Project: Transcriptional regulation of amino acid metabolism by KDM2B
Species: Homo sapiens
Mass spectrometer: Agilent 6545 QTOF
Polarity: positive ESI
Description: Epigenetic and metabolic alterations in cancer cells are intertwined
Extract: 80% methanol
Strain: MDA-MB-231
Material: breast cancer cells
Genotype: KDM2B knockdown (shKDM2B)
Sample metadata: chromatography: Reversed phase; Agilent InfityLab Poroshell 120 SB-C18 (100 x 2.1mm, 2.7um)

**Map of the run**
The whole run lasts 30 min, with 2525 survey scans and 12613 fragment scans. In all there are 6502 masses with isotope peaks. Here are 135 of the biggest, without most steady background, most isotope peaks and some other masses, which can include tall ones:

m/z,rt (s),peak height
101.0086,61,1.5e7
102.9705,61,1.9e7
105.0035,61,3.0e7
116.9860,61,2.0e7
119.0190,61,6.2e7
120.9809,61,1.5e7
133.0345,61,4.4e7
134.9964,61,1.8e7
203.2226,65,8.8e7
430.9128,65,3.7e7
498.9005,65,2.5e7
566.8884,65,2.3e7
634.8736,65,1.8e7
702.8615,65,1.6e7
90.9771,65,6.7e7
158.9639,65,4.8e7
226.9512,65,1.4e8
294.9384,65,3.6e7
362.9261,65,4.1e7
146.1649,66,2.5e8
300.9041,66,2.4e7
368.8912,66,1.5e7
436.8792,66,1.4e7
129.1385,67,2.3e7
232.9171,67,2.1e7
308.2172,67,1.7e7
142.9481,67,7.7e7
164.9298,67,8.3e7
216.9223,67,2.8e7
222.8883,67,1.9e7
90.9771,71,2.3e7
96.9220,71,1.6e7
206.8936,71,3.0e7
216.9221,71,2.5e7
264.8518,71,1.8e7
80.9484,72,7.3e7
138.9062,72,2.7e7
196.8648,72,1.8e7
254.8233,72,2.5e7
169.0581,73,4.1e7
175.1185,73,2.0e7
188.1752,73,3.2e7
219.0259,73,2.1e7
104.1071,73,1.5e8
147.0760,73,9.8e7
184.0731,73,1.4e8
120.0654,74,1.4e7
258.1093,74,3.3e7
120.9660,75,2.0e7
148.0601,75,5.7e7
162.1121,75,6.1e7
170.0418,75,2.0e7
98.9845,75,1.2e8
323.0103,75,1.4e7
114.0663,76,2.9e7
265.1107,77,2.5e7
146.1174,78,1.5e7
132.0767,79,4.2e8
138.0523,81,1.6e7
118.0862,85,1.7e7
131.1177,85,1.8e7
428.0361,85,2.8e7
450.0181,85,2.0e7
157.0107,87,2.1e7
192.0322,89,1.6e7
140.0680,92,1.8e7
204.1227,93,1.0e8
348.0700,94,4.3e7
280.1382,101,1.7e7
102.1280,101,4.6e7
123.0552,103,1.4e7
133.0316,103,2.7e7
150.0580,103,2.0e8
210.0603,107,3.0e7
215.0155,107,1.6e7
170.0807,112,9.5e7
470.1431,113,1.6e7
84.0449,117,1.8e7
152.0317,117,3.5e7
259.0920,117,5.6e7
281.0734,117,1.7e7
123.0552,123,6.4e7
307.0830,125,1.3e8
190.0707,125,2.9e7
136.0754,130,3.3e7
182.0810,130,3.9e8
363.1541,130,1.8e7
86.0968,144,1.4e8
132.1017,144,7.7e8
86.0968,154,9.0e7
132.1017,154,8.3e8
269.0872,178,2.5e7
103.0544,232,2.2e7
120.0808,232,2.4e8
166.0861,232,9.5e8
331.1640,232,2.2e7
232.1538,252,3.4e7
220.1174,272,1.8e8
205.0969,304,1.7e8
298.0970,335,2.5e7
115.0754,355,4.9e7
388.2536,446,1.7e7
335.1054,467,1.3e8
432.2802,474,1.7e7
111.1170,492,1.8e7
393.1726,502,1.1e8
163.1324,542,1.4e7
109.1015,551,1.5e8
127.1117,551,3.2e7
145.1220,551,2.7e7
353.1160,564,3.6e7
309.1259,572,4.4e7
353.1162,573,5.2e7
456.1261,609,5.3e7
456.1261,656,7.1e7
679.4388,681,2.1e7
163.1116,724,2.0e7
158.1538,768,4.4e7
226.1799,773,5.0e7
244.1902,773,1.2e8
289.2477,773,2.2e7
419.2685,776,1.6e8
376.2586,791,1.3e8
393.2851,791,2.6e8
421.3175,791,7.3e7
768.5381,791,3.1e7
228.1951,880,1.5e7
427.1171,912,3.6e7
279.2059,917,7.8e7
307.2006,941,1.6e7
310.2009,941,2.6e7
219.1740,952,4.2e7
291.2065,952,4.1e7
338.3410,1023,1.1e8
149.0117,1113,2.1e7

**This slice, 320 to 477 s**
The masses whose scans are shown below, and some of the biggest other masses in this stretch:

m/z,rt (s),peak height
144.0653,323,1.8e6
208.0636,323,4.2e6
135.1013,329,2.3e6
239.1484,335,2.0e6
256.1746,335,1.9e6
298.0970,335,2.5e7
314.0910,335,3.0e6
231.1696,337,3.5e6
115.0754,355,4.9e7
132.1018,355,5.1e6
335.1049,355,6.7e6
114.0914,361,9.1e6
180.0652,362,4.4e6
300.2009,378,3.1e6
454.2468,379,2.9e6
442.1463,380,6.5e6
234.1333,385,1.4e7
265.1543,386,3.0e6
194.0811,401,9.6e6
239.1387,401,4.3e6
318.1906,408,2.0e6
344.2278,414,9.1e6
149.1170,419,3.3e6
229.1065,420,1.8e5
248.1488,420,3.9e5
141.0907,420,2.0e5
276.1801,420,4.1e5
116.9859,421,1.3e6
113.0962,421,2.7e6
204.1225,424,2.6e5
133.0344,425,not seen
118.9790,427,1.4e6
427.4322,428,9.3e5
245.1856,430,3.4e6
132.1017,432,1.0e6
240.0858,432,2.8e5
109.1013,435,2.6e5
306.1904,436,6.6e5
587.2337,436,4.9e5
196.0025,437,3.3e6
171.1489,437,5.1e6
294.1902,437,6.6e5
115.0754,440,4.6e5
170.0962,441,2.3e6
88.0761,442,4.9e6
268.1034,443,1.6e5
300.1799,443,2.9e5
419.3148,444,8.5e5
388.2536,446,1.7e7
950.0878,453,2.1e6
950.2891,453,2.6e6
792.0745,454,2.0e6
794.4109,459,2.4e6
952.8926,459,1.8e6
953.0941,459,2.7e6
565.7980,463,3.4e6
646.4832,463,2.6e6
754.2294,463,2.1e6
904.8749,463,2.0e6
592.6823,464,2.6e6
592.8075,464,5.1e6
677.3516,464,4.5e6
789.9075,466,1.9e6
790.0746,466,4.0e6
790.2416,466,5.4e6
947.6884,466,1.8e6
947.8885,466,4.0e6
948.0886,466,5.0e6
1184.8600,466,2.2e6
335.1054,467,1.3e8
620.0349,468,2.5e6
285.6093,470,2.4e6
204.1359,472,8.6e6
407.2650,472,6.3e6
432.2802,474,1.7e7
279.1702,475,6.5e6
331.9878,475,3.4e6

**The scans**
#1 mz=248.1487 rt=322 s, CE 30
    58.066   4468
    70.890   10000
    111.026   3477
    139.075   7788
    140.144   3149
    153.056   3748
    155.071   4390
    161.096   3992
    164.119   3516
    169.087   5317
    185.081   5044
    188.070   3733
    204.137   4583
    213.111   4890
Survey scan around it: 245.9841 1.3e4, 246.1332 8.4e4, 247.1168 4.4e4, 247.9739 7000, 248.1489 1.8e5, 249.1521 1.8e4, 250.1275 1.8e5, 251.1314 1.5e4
Tentative composition C11H22NO5+. This scan alone may not settle the call. Estimated probability 0.70.
Peaks: 139.075 = C8H11O2+; 153.056 = C8H9O3+; 155.071 = C8H11O3+; 169.087 = C9H13O3+; 185.081 = C9H13O4+

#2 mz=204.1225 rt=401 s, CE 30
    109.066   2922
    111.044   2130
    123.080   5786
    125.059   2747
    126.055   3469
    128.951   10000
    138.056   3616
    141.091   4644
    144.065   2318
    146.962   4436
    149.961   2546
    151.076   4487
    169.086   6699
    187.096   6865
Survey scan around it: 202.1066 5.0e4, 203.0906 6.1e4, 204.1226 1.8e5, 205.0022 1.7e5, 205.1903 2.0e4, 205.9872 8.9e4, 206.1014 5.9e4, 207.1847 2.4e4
Ion formula C9H18NO4+; adduct and structure open. Estimated probability 1.00.
Peaks: 109.066 = C7H9O+; 111.044 = C6H7O2+; 123.080 = C8H11O+; 125.059 = C7H9O2+; 141.091 = C8H13O2+; 151.076 = C9H11O2+; 169.086 = C9H13O3+

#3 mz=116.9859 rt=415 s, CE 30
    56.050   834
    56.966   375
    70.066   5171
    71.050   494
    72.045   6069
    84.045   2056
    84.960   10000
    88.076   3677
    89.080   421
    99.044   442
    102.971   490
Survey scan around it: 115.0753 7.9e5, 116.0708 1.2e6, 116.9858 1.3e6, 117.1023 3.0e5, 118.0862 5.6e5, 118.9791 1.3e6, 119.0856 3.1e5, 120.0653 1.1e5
Losses from the precursor: CH4O to 84.960.

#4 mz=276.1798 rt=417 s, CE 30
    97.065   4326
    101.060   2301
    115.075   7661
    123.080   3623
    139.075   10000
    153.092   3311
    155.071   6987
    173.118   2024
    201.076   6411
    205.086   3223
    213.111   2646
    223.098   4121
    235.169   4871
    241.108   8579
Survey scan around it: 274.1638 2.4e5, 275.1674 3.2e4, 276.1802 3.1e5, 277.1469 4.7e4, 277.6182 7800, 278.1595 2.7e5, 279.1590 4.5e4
Tentative composition C13H26NO5+. Much of the strong signal is not assigned to this ion.

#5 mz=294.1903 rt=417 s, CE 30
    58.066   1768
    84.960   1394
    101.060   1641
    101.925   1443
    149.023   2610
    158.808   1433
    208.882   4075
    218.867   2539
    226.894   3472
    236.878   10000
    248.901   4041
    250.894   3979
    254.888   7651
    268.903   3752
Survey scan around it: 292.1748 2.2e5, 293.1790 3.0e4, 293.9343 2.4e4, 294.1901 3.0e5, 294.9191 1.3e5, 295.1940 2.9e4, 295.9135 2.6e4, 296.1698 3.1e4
Likely inorganic or metal-containing ion. Estimated probability 0.80.

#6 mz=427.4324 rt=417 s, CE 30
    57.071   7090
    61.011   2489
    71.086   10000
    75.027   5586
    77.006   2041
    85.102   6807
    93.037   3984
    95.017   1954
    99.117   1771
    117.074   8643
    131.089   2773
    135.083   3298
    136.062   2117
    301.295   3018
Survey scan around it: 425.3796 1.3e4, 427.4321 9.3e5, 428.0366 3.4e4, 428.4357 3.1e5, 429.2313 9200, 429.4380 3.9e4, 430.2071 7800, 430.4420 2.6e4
Low-mass fragments fit 136.062 C5H6N5+, 99.117 C7H15+, 85.102 C6H13+, 71.086 C5H11+. Often a marker: 136.062 (protonated adenine); isomers are possible.

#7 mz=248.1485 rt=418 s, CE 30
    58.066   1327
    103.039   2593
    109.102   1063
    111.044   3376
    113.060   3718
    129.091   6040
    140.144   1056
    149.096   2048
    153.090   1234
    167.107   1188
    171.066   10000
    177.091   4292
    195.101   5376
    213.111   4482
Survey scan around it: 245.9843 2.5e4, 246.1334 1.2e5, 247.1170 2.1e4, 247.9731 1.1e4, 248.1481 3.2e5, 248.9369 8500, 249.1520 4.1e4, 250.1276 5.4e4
Likely formula C11H18O5 ([M+NH4]+, ion C11H22NO5+). Estimated probability 0.87.
Peaks: 103.039 = C4H7O3+; 109.102 = C8H13+; 111.044 = C6H7O2+; 113.060 = C6H9O2+; 129.091 = C7H13O2+; 167.107 = C10H15O2+; 171.066 = C8H11O4+; 177.091 = C11H13O2+; 195.101 = C11H15O3+

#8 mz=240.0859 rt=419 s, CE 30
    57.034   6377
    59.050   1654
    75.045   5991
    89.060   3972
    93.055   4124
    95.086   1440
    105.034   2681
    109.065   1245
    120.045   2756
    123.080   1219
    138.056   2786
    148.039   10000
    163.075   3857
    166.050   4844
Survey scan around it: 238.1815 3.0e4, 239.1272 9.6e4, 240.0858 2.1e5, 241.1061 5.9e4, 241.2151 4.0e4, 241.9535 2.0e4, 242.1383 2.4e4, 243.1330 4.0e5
Likely formula C11H13NO5 ([M+H]+, ion C11H14NO5+). Estimated probability 0.86.
Peaks: 57.034 = C3H5O+; 59.050 = C3H7O+; 75.045 = C3H7O2+; 89.060 = C4H9O2+; 93.055 = C3H9O3+; 95.086 = C7H11+; 105.034 = C7H5O+; 109.065 = C7H9O+; 120.045 = C7H6NO+; 123.080 = C8H11O+; 138.056 = C7H8NO2+; 148.039 = C8H6NO2+; 166.050 = C8H8NO3+

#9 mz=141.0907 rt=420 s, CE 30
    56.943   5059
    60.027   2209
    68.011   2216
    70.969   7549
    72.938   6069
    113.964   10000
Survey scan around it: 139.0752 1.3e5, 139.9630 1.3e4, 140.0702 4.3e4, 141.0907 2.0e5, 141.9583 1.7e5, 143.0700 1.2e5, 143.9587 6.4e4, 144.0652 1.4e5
Ion formula C8H13O2+; adduct and structure open. This scan alone may not settle the call. Much of the strong signal is not assigned to this ion.

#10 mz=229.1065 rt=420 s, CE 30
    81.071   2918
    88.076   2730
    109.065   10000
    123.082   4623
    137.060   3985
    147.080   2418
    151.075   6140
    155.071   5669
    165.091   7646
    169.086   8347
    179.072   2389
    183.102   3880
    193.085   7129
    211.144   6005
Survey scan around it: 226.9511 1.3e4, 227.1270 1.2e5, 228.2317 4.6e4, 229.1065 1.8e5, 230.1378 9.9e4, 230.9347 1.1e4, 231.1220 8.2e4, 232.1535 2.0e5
Tentative composition C11H17O5+. This spectrum alone may not be enough to confirm it. Estimated probability 0.81.
Peaks: 81.071 = C6H9+; 109.065 = C7H9O+; 123.082 = C8H11O+; 137.060 = C8H9O2+; 147.080 = C10H11O+; 155.071 = C8H11O3+; 165.091 = C10H13O2+; 169.086 = C9H13O3+; 183.102 = C10H15O3+

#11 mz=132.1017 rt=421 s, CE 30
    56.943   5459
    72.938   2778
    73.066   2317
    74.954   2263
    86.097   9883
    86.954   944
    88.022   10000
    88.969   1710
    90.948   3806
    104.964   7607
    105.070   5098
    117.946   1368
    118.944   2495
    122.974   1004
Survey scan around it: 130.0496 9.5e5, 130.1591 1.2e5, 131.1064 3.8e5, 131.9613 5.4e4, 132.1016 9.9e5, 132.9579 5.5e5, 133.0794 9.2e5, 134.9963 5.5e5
Ion formula C6H14NO2+; adduct and structure open. Much of the strong signal is not assigned to this ion.

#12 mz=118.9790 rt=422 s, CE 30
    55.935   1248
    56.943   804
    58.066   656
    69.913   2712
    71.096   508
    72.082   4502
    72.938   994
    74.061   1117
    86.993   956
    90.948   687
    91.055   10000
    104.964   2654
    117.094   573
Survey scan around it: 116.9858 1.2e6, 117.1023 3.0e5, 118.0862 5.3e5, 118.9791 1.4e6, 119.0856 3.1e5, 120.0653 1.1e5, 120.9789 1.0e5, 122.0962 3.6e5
Likely inorganic or metal-containing ion. This scan alone may not settle the call. Estimated probability 0.78.

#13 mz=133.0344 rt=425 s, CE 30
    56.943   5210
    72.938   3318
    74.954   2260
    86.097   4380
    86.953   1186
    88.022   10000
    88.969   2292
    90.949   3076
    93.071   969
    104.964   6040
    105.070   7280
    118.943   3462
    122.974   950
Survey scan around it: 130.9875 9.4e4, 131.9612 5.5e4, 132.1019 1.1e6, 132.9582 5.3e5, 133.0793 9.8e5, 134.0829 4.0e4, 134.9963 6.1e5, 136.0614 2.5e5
No annotation.

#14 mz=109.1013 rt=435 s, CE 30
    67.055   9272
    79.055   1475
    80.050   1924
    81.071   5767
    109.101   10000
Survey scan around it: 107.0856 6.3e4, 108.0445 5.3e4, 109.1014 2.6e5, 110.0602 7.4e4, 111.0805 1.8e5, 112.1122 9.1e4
Ion formula C8H13+; adduct and structure open. Estimated probability 1.00.
Peaks: 67.055 = C5H7+; 79.055 = C6H7+; 81.071 = C6H9+; 109.101 = C8H13+ (precursor)

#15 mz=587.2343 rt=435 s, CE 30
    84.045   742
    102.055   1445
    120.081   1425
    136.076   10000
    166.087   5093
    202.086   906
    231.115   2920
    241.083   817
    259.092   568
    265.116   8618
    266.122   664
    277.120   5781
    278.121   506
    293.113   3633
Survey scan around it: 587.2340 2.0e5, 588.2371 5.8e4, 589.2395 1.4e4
Ion formula C28H35N4O10+; adduct and structure open. Estimated probability 0.98.
Peaks: 84.045 = C4H6NO+; 102.055 = C4H8NO2+; 120.081 = C8H10N+; 136.076 = C8H10NO+; 166.087 = C9H12NO2+; 202.086 = C12H12NO2+; 241.083 = C10H13N2O5+

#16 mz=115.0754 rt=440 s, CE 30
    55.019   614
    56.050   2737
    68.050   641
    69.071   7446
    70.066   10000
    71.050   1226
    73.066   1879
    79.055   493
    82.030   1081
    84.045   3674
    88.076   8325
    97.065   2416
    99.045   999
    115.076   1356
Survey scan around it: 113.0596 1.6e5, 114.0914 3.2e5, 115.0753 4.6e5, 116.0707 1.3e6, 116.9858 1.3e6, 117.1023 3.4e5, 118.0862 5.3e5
Losses from the precursor: H2O to 97.065, C2H2O to 73.066, CH2O2 to 69.071. Low-mass fragments fit 97.065 C6H9O+, 71.050 C4H7O+, 69.071 C5H9+.

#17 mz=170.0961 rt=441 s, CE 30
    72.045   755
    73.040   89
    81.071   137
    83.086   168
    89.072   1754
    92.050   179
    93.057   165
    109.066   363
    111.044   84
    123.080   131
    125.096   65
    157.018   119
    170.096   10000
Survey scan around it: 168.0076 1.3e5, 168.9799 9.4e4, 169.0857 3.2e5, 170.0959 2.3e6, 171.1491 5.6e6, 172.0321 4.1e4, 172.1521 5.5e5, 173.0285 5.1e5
Ion formula C12H12N+; adduct and structure open.

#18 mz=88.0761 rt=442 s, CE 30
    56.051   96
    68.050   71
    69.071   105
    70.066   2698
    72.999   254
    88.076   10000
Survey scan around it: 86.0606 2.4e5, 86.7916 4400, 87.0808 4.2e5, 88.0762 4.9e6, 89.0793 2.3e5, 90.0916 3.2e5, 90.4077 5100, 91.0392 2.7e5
Ion formula C4H10NO+; adduct and structure open. Estimated probability 0.92.
Peaks: 70.066 = C4H8N+; 88.076 = C4H10NO+ (precursor)
Possible structures (probability): Diethanolamine, OCCNCCO as [M+H-H2O]+ (28%); 1,2-dimethylaziridin-2-ol, CN1CC1(C)O as [M+H]+ (5%); 2-(1-Aziridinyl)ethanol, OCCN1CC1 as [M+H]+ (4%); other (63%)

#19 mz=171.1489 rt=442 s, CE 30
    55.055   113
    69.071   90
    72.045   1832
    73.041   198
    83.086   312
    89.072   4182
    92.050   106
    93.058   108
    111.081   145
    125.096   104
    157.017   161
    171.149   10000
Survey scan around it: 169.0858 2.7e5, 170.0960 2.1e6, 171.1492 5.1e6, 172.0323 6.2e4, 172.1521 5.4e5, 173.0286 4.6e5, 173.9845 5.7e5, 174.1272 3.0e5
Tentatively 3-Cyclohexyl-1,1-dimethylurea, CN(C)C(=O)NC1CCCCC1 (C9H18N2O, [M+H]+). Estimated probability 0.66.
Peaks: 72.045 = C3H6NO+; 73.041 = C2H5N2O+; 83.086 = C6H11+; 89.072 = C3H9N2O+; 171.149 = C9H19N2O+ (precursor)
Possible structures for C9H18N2O [M+H]+ (probability): 3-Cyclohexyl-1,1-dimethylurea, CN(C)C(=O)NC1CCCCC1 (66%); other (34%)

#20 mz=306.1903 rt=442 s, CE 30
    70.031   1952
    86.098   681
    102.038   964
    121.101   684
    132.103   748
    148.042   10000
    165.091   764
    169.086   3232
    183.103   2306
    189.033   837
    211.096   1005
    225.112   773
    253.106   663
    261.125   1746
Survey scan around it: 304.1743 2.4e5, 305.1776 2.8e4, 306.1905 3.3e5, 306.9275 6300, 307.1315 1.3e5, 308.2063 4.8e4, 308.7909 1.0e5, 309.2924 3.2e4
Tentative composition C14H28NO6+. This ion alone may not settle the call. Much of the strong signal is not assigned to this ion.

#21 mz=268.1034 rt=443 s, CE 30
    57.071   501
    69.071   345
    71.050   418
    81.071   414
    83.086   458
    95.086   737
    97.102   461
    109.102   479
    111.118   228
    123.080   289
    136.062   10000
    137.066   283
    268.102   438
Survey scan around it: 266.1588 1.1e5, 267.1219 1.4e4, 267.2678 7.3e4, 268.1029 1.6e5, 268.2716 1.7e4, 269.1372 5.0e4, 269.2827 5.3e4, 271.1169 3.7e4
Likely Adenosine, Nc1ncnc2c1ncn2C1OC(CO)C(O)C1O or a close isomer (C10H13N5O4, [M+H]+). Estimated probability 0.80.
Peaks: 57.071 = C4H9+; 71.050 = C4H7O+; 81.071 = C6H9+; 83.086 = C6H11+; 95.086 = C7H11+; 97.102 = C7H13+; 136.062 = C5H6N5+
Possible structures for C10H13N5O4 [M+H]+ (probability): Adenosine, Nc1ncnc2c1ncn2C1OC(CO)C(O)C1O (40%); other (60%)

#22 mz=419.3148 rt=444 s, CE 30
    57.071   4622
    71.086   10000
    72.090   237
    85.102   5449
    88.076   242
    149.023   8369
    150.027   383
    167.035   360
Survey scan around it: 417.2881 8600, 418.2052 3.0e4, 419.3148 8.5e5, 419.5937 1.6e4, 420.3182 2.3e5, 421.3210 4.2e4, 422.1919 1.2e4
Low-mass fragments fit 85.102 C6H13+, 71.086 C5H11+.

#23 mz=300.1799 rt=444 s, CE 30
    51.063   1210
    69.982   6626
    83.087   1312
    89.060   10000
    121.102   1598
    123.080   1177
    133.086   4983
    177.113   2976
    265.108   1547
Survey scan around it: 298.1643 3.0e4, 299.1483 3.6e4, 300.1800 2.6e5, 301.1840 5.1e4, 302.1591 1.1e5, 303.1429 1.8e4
Tentative composition C15H26NO5+. Estimated probability 0.87.
Peaks: 89.060 = C4H9O2+; 121.102 = C9H13+; 123.080 = C8H11O+; 133.086 = C6H13O3+; 177.113 = C8H17O4+

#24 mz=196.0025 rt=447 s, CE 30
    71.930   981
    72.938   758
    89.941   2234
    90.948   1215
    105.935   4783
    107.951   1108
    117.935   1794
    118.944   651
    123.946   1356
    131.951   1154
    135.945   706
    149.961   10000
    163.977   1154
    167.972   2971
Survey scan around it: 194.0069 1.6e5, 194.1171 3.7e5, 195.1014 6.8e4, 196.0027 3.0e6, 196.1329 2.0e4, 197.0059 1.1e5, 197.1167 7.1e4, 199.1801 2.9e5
Likely inorganic or metal-containing ion. Estimated probability 0.80.

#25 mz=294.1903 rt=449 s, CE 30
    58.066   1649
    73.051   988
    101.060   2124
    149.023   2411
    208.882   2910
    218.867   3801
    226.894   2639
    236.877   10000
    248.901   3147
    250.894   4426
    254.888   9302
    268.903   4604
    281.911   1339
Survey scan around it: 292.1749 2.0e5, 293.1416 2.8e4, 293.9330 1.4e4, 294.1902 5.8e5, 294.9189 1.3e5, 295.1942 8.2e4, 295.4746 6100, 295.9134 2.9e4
Likely inorganic or metal-containing ion. Estimated probability 0.80.

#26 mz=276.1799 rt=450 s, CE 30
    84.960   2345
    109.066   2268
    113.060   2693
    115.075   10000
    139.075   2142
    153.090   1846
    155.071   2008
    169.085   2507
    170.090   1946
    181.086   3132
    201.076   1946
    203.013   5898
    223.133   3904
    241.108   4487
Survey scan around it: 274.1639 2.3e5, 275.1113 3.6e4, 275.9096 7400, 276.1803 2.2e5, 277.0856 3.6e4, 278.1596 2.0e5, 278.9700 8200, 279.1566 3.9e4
Likely formula C13H22O5 ([M+NH4]+, ion C13H26NO5+). Estimated probability 0.78.
Peaks: 109.066 = C7H9O+; 113.060 = C6H9O2+; 115.075 = C6H11O2+; 139.075 = C8H11O2+; 181.086 = C10H13O3+; 223.133 = C13H19O3+

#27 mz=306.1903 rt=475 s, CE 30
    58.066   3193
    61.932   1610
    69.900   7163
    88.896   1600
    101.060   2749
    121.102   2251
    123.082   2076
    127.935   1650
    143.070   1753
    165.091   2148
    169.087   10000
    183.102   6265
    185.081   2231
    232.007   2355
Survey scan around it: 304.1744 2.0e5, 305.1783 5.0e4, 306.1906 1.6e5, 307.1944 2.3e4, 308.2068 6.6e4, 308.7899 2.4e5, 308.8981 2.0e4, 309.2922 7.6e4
Tentative composition C14H28NO6+. This scan alone may not settle the call. Much of the strong signal is not assigned to this ion.

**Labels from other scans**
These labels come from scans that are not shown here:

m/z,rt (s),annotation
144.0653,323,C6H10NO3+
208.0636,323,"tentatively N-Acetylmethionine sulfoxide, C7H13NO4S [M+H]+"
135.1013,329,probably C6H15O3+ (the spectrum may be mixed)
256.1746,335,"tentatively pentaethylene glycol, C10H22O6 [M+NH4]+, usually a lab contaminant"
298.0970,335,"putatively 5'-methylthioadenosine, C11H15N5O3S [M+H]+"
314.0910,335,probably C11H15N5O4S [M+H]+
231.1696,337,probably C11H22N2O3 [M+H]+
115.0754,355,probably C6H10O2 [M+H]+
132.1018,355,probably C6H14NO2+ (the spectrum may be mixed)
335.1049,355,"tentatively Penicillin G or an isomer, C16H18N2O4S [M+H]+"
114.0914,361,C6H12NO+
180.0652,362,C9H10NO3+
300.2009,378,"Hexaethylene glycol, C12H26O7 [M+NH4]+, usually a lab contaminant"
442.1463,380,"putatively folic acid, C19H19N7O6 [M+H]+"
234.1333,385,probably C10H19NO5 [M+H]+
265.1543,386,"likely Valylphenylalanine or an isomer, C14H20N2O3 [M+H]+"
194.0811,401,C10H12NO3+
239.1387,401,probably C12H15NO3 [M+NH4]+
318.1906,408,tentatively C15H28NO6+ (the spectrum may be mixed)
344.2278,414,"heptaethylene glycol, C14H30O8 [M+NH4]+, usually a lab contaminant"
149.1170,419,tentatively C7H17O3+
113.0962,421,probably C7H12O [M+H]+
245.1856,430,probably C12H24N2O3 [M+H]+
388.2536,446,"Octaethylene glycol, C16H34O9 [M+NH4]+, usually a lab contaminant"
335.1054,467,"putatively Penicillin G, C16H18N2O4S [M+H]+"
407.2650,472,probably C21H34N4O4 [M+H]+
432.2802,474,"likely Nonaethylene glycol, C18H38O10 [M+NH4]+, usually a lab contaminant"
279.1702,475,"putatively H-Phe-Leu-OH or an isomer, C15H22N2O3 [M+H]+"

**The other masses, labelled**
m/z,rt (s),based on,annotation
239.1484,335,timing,"probably [M+H]+ of the molecule that gives 256.1746 (tentatively pentaethylene glycol), usually a lab contaminant"
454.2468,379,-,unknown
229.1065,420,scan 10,tentatively C11H17O5+
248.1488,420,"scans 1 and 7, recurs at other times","probably C11H18O5 [M+NH4]+ (perhaps background, or a peak's tail)"
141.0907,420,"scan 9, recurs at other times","probably C8H13O2+ (the spectrum may be mixed) (perhaps background, or a peak's tail)"
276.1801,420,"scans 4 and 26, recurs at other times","probably C13H22O5 [M+NH4]+ (perhaps background, or a peak's tail)"
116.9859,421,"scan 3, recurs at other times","unknown (perhaps background, or a peak's tail)"
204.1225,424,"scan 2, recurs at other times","C9H18NO4+ (perhaps background, or a peak's tail)"
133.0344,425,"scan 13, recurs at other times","unknown (perhaps background, or a peak's tail)"
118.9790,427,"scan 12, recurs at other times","probably an inorganic or metal-containing ion (perhaps background, or a peak's tail)"
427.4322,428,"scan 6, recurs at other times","unknown (perhaps background, or a peak's tail)"
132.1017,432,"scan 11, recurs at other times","probably C6H14NO2+ (the spectrum may be mixed) (perhaps background, or a peak's tail)"
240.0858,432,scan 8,probably C11H13NO5 [M+H]+
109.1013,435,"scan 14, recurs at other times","C8H13+ (perhaps background, or a peak's tail)"
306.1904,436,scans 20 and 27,tentatively C14H28NO6+ (the spectrum may be mixed)
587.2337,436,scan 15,C28H35N4O10+
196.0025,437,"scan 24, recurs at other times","probably an inorganic or metal-containing ion (perhaps background, or a peak's tail)"
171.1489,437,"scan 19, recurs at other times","tentatively 3-Cyclohexyl-1,1-dimethylurea, C9H18N2O [M+H]+ (perhaps background, or a peak's tail)"
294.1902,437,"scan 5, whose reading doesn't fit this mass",unknown
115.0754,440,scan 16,unknown
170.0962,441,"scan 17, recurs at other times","probably C12H12N+ (perhaps background, or a peak's tail)"
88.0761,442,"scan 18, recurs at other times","C4H10NO+ (perhaps background, or a peak's tail)"
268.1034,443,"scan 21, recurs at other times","likely Adenosine or an isomer, C10H13N5O4 [M+H]+ (perhaps background, or a peak's tail)"
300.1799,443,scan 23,tentatively C15H26NO5+
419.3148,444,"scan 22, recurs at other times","unknown (perhaps background, or a peak's tail)"
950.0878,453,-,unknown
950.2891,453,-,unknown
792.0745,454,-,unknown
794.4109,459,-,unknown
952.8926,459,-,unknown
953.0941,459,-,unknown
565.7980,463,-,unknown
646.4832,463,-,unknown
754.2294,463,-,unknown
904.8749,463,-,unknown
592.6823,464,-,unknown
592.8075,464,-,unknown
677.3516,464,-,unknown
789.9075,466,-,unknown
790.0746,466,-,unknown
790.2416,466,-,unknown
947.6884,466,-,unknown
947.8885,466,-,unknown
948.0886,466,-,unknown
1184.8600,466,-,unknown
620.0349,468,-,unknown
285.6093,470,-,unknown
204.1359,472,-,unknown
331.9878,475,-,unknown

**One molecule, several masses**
- At 335 s, 2 masses probably come from one molecule, tentatively pentaethylene glycol (C10H22O6), usually a lab contaminant: 256.1746 [M+NH4]+ and 239.1484 [M+H]+.